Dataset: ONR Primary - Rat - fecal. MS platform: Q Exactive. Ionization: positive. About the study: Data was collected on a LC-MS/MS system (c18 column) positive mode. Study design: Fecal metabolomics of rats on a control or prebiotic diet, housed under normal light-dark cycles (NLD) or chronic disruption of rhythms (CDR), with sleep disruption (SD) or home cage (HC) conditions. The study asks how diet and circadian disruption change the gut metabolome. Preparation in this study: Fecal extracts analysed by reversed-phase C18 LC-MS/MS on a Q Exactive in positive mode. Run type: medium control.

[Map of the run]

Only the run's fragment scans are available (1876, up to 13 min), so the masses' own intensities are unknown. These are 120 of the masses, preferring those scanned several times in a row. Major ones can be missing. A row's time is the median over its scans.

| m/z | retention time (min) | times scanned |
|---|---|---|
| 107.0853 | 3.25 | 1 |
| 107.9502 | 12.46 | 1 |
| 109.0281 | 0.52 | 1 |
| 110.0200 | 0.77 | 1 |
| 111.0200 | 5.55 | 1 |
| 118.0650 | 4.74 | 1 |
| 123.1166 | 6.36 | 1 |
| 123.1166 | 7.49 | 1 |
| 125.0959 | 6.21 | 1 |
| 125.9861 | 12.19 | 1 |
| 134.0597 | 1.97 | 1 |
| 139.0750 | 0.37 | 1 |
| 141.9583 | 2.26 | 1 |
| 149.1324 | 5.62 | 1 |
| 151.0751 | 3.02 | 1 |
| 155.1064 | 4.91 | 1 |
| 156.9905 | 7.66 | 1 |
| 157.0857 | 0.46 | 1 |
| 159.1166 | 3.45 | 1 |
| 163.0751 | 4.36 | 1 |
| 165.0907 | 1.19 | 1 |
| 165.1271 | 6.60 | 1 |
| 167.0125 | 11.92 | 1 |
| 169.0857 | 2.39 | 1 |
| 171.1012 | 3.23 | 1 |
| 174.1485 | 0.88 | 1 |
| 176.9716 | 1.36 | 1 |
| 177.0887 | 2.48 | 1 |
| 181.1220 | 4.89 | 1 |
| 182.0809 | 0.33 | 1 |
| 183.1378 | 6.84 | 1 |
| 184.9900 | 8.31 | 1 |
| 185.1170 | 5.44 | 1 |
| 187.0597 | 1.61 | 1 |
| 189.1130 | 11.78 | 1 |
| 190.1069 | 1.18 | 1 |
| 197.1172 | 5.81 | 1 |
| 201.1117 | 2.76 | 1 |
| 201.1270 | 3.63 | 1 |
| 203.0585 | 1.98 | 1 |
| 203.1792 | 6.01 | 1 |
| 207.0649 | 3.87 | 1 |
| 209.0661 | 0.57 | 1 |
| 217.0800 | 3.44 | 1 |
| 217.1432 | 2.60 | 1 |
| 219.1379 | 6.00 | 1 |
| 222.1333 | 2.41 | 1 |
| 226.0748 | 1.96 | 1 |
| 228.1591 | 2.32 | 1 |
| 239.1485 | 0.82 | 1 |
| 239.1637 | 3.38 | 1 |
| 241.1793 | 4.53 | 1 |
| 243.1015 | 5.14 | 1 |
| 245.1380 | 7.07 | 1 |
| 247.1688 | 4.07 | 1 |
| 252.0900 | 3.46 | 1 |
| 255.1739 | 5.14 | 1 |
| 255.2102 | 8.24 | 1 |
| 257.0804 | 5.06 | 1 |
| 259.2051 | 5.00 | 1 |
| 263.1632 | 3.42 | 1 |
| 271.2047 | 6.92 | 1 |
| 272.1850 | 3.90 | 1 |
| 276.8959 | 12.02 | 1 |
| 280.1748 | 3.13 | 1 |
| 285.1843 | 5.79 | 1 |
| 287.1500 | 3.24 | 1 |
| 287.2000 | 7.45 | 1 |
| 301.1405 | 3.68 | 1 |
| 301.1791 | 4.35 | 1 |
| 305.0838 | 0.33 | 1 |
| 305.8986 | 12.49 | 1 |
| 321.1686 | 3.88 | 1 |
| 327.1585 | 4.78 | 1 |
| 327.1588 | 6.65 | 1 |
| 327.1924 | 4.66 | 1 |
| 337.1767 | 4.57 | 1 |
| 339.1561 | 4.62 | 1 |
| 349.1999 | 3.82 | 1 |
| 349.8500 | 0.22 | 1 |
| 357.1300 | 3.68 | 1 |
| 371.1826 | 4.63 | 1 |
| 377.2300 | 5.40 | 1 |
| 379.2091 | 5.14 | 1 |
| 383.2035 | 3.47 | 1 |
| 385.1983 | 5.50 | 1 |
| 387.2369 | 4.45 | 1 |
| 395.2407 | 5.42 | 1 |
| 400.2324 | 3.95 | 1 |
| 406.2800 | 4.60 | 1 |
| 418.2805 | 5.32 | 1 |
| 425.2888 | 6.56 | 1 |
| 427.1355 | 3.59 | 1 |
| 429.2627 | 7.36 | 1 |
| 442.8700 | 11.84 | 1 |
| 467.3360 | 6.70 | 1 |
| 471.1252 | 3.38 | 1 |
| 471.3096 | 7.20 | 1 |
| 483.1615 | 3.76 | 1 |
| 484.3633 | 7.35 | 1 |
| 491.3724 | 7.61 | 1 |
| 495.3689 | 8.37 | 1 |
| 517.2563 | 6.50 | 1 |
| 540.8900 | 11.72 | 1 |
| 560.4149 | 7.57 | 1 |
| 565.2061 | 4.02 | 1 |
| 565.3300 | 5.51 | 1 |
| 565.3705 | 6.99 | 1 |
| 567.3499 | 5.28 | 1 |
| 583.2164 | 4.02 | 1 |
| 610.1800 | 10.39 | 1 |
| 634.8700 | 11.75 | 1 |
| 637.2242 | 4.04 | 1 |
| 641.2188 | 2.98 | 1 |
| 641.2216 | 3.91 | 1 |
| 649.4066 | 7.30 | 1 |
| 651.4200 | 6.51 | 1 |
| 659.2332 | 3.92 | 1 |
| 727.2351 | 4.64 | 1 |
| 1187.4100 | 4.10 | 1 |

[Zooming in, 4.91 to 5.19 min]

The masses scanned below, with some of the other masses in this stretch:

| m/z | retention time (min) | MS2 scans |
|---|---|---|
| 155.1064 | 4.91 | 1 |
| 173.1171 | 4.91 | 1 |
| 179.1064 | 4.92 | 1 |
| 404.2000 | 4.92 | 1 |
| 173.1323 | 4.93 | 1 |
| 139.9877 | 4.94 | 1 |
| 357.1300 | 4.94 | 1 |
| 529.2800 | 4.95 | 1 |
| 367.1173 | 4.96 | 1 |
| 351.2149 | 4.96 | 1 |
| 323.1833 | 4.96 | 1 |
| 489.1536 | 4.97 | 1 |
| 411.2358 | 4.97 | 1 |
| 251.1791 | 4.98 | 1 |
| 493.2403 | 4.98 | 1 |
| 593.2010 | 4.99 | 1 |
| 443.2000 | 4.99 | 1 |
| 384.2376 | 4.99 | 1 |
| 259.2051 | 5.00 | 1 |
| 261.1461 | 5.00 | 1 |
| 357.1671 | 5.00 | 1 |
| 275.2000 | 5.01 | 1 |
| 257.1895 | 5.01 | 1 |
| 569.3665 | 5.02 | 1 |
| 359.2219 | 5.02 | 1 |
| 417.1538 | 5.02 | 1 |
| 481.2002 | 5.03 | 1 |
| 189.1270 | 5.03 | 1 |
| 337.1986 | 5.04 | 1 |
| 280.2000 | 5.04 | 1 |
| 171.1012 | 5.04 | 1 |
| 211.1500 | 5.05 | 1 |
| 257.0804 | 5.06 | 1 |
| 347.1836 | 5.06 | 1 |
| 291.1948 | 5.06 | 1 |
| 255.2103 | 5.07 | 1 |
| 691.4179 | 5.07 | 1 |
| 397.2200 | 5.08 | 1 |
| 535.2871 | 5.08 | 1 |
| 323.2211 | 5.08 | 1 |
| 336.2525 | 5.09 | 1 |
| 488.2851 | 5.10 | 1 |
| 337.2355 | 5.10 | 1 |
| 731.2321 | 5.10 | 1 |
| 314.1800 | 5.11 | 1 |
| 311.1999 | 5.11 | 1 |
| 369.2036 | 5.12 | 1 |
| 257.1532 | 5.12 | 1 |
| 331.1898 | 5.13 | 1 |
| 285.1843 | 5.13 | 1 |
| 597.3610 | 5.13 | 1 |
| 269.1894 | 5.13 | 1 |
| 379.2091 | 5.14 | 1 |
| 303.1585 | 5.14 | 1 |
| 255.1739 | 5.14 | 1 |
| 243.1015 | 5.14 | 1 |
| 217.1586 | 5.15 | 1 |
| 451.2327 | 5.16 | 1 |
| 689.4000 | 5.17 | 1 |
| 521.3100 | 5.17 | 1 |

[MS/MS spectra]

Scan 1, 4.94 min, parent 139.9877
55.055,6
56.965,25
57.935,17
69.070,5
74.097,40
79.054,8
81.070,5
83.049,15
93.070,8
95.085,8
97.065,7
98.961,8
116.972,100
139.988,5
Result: Not annotated.

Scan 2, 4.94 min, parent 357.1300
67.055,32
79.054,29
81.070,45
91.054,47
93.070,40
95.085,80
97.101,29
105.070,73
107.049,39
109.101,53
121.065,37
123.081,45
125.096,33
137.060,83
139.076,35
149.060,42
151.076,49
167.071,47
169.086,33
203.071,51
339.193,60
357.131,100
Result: Ion formula probably C18H22NaO6+.
Peak assignments:
357.131 = C18H22NaO6+ (precursor)
203.071 = C12H11O3+
169.086 = C9H13O3+
167.071 = C9H11O3+
151.076 = C9H11O2+
149.060 = C9H9O2+
139.076 = C8H11O2+
137.060 = C8H9O2+
125.096 = C8H13O+
123.081 = C8H11O+
121.065 = C8H9O+
109.101 = C8H13+
107.049 = C7H7O+
105.070 = C8H9+
97.101 = C7H13+
95.085 = C7H11+
93.070 = C7H9+
91.054 = C7H7+
81.070 = C6H9+
79.054 = C6H7+
67.055 = C5H7+

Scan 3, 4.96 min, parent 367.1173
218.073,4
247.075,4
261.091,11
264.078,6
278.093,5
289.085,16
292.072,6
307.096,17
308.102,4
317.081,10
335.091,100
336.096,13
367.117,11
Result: Likely formula C21H18O6 ([M+H]+, ion C21H19O6+).
Peak assignments:
367.117 = C21H19O6+ (precursor)
335.091 = C20H15O5+
317.081 = C20H13O4+
307.096 = C19H15O4+
289.085 = C19H13O3+
261.091 = C18H13O2+
247.075 = C17H11O2+

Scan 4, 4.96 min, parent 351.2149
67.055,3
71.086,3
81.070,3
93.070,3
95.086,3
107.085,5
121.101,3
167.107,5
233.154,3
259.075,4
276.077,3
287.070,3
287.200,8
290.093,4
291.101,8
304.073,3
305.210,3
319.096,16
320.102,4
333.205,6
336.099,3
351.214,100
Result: Ion formula probably C18H32NaO5+. The call may need more than this one scan.

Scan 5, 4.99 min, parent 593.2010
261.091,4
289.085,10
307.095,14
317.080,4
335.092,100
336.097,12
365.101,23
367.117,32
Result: Unassigned.

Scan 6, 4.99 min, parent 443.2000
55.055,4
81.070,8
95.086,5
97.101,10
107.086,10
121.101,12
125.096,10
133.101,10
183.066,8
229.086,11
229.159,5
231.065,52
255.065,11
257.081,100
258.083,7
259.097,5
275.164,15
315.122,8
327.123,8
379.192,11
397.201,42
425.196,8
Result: By mass alone: 133.101 C10H13+, 125.096 C8H13O+, 121.101 C9H13+, 107.086 C8H11+, 97.101 C7H13+, 81.070 C6H9+.

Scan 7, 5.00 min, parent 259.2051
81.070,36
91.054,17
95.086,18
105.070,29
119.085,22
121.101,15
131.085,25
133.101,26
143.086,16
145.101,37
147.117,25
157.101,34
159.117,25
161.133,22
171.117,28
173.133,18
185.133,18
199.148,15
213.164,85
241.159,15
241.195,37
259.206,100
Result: Ion formula C18H27O+; adduct and structure open. Likely class: Fatty Acyls.
Peak assignments:
259.206 = C18H27O+ (precursor)
241.195 = C18H25+
213.164 = C16H21+
199.148 = C15H19+
185.133 = C14H17+
173.133 = C13H17+
171.117 = C13H15+
161.133 = C12H17+
159.117 = C12H15+
157.101 = C12H13+
147.117 = C11H15+
145.101 = C11H13+
143.086 = C11H11+
133.101 = C10H13+
131.085 = C10H11+
121.101 = C9H13+
119.085 = C9H11+
105.070 = C8H9+
95.086 = C7H11+
91.054 = C7H7+
81.070 = C6H9+

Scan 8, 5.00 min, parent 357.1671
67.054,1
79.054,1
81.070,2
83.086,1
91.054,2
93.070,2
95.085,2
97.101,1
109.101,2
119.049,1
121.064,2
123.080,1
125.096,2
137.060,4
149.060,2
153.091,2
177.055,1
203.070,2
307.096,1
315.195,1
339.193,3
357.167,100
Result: By mass alone: 137.060 C8H9O2+, 125.096 C8H13O+, 123.080 C8H11O+, 121.064 C8H9O+, 109.101 C8H13+, 97.101 C7H13+, 95.085 C7H11+, 93.070 C7H9+, 91.054 C7H7+, 83.086 C6H11+, 81.070 C6H9+, 79.054 C6H7+, 67.054 C5H7+. Often a marker: 91.054 (benzyl or tropylium); isomers are possible.

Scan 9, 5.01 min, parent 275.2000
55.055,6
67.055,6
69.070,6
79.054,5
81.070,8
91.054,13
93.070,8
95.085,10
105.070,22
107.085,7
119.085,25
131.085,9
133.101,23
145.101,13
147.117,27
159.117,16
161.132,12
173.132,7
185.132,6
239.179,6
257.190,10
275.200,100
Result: Ion formula C18H27O2+; adduct and structure open. Likely class: Fatty Acyls.
Peak assignments:
275.200 = C18H27O2+ (precursor)
257.190 = C18H25O+
239.179 = C18H23+
185.132 = C14H17+
173.132 = C13H17+
161.132 = C12H17+
159.117 = C12H15+
147.117 = C11H15+
145.101 = C11H13+
133.101 = C10H13+
131.085 = C10H11+
119.085 = C9H11+
107.085 = C8H11+
105.070 = C8H9+
95.085 = C7H11+
93.070 = C7H9+
91.054 = C7H7+
81.070 = C6H9+
79.054 = C6H7+
69.070 = C5H9+
67.055 = C5H7+
55.055 = C4H7+

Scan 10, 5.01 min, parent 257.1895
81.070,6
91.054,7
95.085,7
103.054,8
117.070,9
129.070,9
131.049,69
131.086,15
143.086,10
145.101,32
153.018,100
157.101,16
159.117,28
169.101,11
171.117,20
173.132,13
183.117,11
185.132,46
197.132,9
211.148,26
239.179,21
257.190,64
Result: Ion formula C18H25O+; adduct and structure open.
Peak assignments:
257.190 = C18H25O+ (precursor)
239.179 = C18H23+
211.148 = C16H19+
197.132 = C15H17+
185.132 = C14H17+
183.117 = C14H15+
173.132 = C13H17+
171.117 = C13H15+
169.101 = C13H13+
159.117 = C12H15+
157.101 = C12H13+
145.101 = C11H13+
143.086 = C11H11+
131.086 = C10H11+
131.049 = C9H7O+
129.070 = C10H9+
117.070 = C9H9+
103.054 = C8H7+
95.085 = C7H11+
91.054 = C7H7+
81.070 = C6H9+

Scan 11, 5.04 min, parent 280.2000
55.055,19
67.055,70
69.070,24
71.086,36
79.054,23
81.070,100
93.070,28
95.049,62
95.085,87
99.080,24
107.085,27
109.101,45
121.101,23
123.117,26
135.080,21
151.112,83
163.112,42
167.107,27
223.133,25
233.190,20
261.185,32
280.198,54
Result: By mass alone: 167.107 C10H15O2+, 163.112 C11H15O+, 151.112 C10H15O+, 135.080 C9H11O+, 123.117 C9H15+, 121.101 C9H13+, 109.101 C8H13+, 107.085 C8H11+, 99.080 C6H11O+, 95.085 C7H11+, 95.049 C6H7O+, 93.070 C7H9+, 81.070 C6H9+, 79.054 C6H7+, 71.086 C5H11+, 69.070 C5H9+, 67.055 C5H7+.

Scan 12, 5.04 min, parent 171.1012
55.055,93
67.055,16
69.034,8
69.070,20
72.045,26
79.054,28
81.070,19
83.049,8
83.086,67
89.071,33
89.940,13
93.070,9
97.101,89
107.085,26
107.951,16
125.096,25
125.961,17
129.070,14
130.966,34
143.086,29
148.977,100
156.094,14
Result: Ion formula C9H15O3+; adduct and structure open. Likely class: Lactones.
Peak assignments:
125.096 = C8H13O+
107.085 = C8H11+
97.101 = C7H13+
93.070 = C7H9+
83.086 = C6H11+
83.049 = C5H7O+
81.070 = C6H9+
79.054 = C6H7+
69.070 = C5H9+
69.034 = C4H5O+
67.055 = C5H7+
55.055 = C4H7+

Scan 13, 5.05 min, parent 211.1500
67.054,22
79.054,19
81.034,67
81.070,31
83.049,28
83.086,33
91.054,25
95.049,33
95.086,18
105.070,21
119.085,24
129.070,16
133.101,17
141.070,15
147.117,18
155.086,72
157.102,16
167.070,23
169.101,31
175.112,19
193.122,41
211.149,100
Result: By mass alone: 169.101 C13H13+, 155.086 C12H11+, 133.101 C10H13+, 129.070 C10H9+, 105.070 C8H9+, 95.086 C7H11+, 91.054 C7H7+, 83.086 C6H11+, 81.070 C6H9+, 79.054 C6H7+, 67.054 C5H7+. Often a marker: 91.054 (benzyl or tropylium); isomers are possible.

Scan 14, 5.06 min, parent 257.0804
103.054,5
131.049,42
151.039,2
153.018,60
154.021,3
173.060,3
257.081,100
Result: Neutral formula C15H12O4 ([M+H]+); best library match Pinocembrin, SMILES O=C1CC(c2ccccc2)Oc2cc(O)cc(O)c21.
Peak assignments:
257.081 = C15H13O4+ (precursor)
173.060 = C11H9O2+
153.018 = C7H5O4+
151.039 = C8H7O3+
131.049 = C9H7O+
103.054 = C8H7+

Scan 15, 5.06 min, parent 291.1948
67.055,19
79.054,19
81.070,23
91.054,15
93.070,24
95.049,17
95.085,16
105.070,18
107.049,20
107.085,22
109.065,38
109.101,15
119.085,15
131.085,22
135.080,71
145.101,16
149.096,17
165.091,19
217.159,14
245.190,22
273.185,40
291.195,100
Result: Level 3: related to the [M+H]+ ion of 8-[3-oxo-2-[(E)-pent-2-enyl]cyclopenten-1-yl]octanoic acid, CCC=CCC1=C(CCCCCCCC(=O)O)CCC1=O, with -H2 (-2.0157 Da). Likely C18H26O3, observed as [M+H]+. The formula is firmer than the structure.
Peak assignments:
291.195 = C18H27O3+ (precursor)
273.185 = C18H25O2+
245.190 = C17H25O+
149.096 = C10H13O+
145.101 = C11H13+
135.080 = C9H11O+
131.085 = C10H11+
119.085 = C9H11+
109.101 = C8H13+
109.065 = C7H9O+
107.085 = C8H11+
107.049 = C7H7O+
105.070 = C8H9+
95.085 = C7H11+
95.049 = C6H7O+
93.070 = C7H9+
91.054 = C7H7+
81.070 = C6H9+
79.054 = C6H7+

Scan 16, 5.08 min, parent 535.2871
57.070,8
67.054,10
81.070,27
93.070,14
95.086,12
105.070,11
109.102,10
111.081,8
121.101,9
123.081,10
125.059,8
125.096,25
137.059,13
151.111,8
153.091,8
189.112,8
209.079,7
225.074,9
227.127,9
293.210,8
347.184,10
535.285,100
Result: Ion formula probably C27H44NaO9+.
Peak assignments:
535.285 = C27H44NaO9+ (precursor)
347.184 = C20H27O5+
293.210 = C16H30NaO3+
227.127 = C12H19O4+
225.074 = C9H14NaO5+
209.079 = C9H14NaO4+
189.112 = C9H17O4+
153.091 = C9H13O2+
151.111 = C10H15O+
137.059 = C8H9O2+
125.096 = C8H13O+
125.059 = C7H9O2+
123.081 = C8H11O+
121.101 = C9H13+
111.081 = C7H11O+
109.102 = C8H13+
105.070 = C8H9+
95.086 = C7H11+
93.070 = C7H9+
81.070 = C6H9+
67.054 = C5H7+
57.070 = C4H9+

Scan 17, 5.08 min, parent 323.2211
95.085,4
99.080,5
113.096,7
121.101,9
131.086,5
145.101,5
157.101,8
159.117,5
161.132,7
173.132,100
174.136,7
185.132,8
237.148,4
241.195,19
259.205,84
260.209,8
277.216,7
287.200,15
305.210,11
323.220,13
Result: Likely formula C19H30O4 ([M+H]+, ion C19H31O4+).
Peak assignments:
323.220 = C19H31O4+ (precursor)
287.200 = C19H27O2+
277.216 = C18H29O2+
259.205 = C18H27O+
241.195 = C18H25+
237.148 = C14H21O3+
173.132 = C13H17+
161.132 = C12H17+
159.117 = C12H15+
157.101 = C12H13+
145.101 = C11H13+
131.086 = C10H11+
121.101 = C9H13+
113.096 = C7H13O+
99.080 = C6H11O+
95.085 = C7H11+

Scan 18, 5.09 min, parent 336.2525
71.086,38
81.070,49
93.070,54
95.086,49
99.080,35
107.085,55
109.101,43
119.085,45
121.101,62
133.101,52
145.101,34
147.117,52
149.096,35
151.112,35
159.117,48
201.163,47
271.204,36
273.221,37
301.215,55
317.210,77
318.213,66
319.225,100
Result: Ion formula C20H34NO3+; adduct and structure open.
Peak assignments:
301.215 = C20H29O2+
273.221 = C19H29O+
201.163 = C15H21+
159.117 = C12H15+
151.112 = C10H15O+
149.096 = C10H13O+
147.117 = C11H15+
145.101 = C11H13+
133.101 = C10H13+
121.101 = C9H13+
119.085 = C9H11+
109.101 = C8H13+
107.085 = C8H11+
99.080 = C6H11O+
95.086 = C7H11+
93.070 = C7H9+
81.070 = C6H9+
71.086 = C5H11+

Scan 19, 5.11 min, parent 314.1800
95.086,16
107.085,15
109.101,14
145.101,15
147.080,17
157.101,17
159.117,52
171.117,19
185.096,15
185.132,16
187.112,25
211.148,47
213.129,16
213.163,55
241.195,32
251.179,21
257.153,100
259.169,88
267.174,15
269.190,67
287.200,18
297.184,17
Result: By mass alone: 109.101 C8H13+, 107.085 C8H11+, 95.086 C7H11+.

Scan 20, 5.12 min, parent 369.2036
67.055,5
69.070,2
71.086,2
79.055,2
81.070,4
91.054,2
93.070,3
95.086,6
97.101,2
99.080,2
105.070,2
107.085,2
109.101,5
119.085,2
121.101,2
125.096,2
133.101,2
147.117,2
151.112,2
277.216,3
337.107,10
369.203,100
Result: Ion formula probably C21H30NaO4+.
Peak assignments:
369.203 = C21H30NaO4+ (precursor)
277.216 = C18H29O2+
151.112 = C10H15O+
147.117 = C11H15+
133.101 = C10H13+
125.096 = C8H13O+
121.101 = C9H13+
119.085 = C9H11+
109.101 = C8H13+
107.085 = C8H11+
105.070 = C8H9+
99.080 = C6H11O+
97.101 = C7H13+
95.086 = C7H11+
93.070 = C7H9+
91.054 = C7H7+
81.070 = C6H9+
79.055 = C6H7+
71.086 = C5H11+
69.070 = C5H9+
67.055 = C5H7+

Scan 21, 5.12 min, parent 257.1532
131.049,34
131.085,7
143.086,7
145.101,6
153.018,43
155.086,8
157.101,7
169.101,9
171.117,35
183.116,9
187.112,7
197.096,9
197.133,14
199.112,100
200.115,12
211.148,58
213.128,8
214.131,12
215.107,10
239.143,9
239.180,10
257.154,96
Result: Ion formula C17H21O2+; adduct and structure open.
Peak assignments:
257.154 = C17H21O2+ (precursor)
239.143 = C17H19O+
215.107 = C14H15O2+
213.128 = C15H17O+
211.148 = C16H19+
199.112 = C14H15O+
197.133 = C15H17+
197.096 = C14H13O+
187.112 = C13H15O+
183.116 = C14H15+
171.117 = C13H15+
169.101 = C13H13+
157.101 = C12H13+
155.086 = C12H11+
145.101 = C11H13+
143.086 = C11H11+
131.085 = C10H11+
131.049 = C9H7O+

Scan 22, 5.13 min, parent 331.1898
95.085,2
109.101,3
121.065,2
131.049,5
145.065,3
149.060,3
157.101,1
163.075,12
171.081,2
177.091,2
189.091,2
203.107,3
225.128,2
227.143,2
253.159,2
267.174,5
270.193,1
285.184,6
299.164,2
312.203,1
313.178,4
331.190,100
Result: Ion formula C20H27O4+; adduct and structure open.
Peak assignments:
331.190 = C20H27O4+ (precursor)
299.164 = C19H23O3+
285.184 = C19H25O2+
267.174 = C19H23O+
253.159 = C18H21O+
227.143 = C16H19O+
225.128 = C16H17O+
203.107 = C13H15O2+
189.091 = C12H13O2+
177.091 = C11H13O2+
171.081 = C12H11O+
163.075 = C10H11O2+
157.101 = C12H13+
149.060 = C9H9O2+
145.065 = C10H9O+
131.049 = C9H7O+
121.065 = C8H9O+
109.101 = C8H13+
95.085 = C7H11+

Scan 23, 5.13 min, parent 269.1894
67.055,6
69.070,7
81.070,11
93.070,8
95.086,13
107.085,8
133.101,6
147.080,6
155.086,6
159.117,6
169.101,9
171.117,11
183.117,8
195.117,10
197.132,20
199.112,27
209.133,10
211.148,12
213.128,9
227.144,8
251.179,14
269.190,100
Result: Ion formula C19H25O+; adduct and structure open.
Peak assignments:
269.190 = C19H25O+ (precursor)
251.179 = C19H23+
227.144 = C16H19O+
213.128 = C15H17O+
211.148 = C16H19+
209.133 = C16H17+
199.112 = C14H15O+
197.132 = C15H17+
195.117 = C15H15+
183.117 = C14H15+
171.117 = C13H15+
169.101 = C13H13+
159.117 = C12H15+
155.086 = C12H11+
147.080 = C10H11O+
133.101 = C10H13+
107.085 = C8H11+
95.086 = C7H11+
93.070 = C7H9+
81.070 = C6H9+
69.070 = C5H9+
67.055 = C5H7+

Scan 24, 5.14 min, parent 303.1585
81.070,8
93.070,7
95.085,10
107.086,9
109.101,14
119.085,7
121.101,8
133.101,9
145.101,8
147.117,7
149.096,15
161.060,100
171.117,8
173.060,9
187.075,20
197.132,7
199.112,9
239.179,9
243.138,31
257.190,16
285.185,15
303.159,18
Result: Ion formula C18H23O4+; adduct and structure open.
Peak assignments:
303.159 = C18H23O4+ (precursor)
243.138 = C16H19O2+
199.112 = C14H15O+
197.132 = C15H17+
187.075 = C12H11O2+
173.060 = C11H9O2+
171.117 = C13H15+
161.060 = C10H9O2+
149.096 = C10H13O+
147.117 = C11H15+
145.101 = C11H13+
133.101 = C10H13+
121.101 = C9H13+
119.085 = C9H11+
109.101 = C8H13+
107.086 = C8H11+
95.085 = C7H11+
93.070 = C7H9+
81.070 = C6H9+

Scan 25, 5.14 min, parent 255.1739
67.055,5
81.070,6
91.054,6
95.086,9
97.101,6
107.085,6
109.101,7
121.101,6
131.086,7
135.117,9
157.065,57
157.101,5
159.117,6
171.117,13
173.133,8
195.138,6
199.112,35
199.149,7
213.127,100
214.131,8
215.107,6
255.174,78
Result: Ion formula C18H23O+; adduct and structure open.
Peak assignments:
255.174 = C18H23O+ (precursor)
213.127 = C15H17O+
199.149 = C15H19+
199.112 = C14H15O+
173.133 = C13H17+
171.117 = C13H15+
159.117 = C12H15+
157.101 = C12H13+
157.065 = C11H9O+
135.117 = C10H15+
131.086 = C10H11+
121.101 = C9H13+
109.101 = C8H13+
107.085 = C8H11+
97.101 = C7H13+
95.086 = C7H11+
91.054 = C7H7+
81.070 = C6H9+
67.055 = C5H7+

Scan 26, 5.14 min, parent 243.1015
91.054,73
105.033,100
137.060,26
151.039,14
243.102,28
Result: Ion formula C15H15O3+; adduct and structure open.
Peak assignments:
243.102 = C15H15O3+ (precursor)
151.039 = C8H7O3+
137.060 = C8H9O2+
105.033 = C7H5O+
91.054 = C7H7+

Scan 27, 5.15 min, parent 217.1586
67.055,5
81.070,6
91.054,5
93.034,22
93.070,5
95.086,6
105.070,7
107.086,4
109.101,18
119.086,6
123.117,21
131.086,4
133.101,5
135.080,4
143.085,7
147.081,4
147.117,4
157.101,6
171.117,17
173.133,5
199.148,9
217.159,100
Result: Ion formula C15H21O+; adduct and structure open.
Peak assignments:
217.159 = C15H21O+ (precursor)
199.148 = C15H19+
173.133 = C13H17+
171.117 = C13H15+
157.101 = C12H13+
147.117 = C11H15+
147.081 = C10H11O+
143.085 = C11H11+
135.080 = C9H11O+
133.101 = C10H13+
131.086 = C10H11+
123.117 = C9H15+
119.086 = C9H11+
109.101 = C8H13+
107.086 = C8H11+
105.070 = C8H9+
95.086 = C7H11+
93.070 = C7H9+
93.034 = C6H5O+
91.054 = C7H7+
81.070 = C6H9+
67.055 = C5H7+

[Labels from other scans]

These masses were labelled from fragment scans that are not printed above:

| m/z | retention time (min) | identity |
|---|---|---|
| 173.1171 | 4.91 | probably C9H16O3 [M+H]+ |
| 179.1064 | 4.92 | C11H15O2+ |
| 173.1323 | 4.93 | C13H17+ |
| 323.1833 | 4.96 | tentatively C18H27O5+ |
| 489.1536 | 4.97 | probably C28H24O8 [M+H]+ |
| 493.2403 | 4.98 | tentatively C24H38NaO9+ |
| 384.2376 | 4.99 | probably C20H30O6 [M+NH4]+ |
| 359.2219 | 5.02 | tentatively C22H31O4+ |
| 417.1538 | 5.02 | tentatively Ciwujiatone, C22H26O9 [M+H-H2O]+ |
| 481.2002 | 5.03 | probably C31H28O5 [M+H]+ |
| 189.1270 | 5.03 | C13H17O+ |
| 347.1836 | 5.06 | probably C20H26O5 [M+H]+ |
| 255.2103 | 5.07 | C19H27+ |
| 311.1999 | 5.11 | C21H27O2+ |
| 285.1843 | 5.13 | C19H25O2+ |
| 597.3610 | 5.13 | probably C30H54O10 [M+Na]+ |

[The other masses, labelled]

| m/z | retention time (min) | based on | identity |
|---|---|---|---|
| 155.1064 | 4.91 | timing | probably [M+H-H2O]+ of the molecule that gives 173.1171 (C9H16O3) |
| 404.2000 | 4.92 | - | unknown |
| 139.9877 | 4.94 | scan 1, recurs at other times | unknown (perhaps background, or a peak's tail) |
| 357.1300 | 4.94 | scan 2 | tentatively C18H22NaO6+ |
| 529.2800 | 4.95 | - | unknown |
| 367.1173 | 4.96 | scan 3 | probably C21H18O6 [M+H]+ |
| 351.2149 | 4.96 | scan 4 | tentatively C18H32NaO5+ |
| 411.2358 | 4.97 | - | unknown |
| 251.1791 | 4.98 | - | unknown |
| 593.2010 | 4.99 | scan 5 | unknown |
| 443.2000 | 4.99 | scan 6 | unknown |
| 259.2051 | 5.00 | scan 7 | C18H27O+ |
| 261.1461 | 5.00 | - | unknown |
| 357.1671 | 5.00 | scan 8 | unknown |
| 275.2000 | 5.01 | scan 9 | C18H27O2+ |
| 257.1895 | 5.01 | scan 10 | C18H25O+ |
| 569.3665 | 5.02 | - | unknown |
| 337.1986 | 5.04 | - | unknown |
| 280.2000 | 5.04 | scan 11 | unknown |
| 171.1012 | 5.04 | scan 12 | C9H15O3+ |
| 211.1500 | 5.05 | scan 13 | unknown |
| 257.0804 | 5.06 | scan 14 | putatively Pinocembrin, C15H12O4 [M+H]+ |
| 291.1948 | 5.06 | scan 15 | probably C18H26O3 [M+H]+ |
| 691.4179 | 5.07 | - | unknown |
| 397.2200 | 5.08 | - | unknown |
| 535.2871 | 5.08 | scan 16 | tentatively C27H44NaO9+ |
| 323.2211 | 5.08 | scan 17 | probably C19H30O4 [M+H]+ |
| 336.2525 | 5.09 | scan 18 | C20H34NO3+ |
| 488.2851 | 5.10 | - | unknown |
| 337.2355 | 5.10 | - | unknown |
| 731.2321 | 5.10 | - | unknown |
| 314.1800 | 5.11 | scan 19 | unknown |
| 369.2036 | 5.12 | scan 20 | tentatively C21H30NaO4+ |
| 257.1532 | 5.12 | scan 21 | C17H21O2+ |
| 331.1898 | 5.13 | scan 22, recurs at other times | C20H27O4+ (perhaps background, or a peak's tail) |
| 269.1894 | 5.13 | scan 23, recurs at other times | C19H25O+ (perhaps background, or a peak's tail) |
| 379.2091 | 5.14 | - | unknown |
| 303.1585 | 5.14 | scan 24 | C18H23O4+ |
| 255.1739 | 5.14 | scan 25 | C18H23O+ |
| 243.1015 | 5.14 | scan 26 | C15H15O3+ |
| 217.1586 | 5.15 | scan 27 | C15H21O+ |
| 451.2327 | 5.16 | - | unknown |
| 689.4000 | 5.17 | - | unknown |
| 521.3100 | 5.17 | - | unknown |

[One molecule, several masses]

- At 4.91 min, 2 masses probably come from one molecule, C9H16O3: 173.1171 [M+H]+ and 155.1064 [M+H-H2O]+.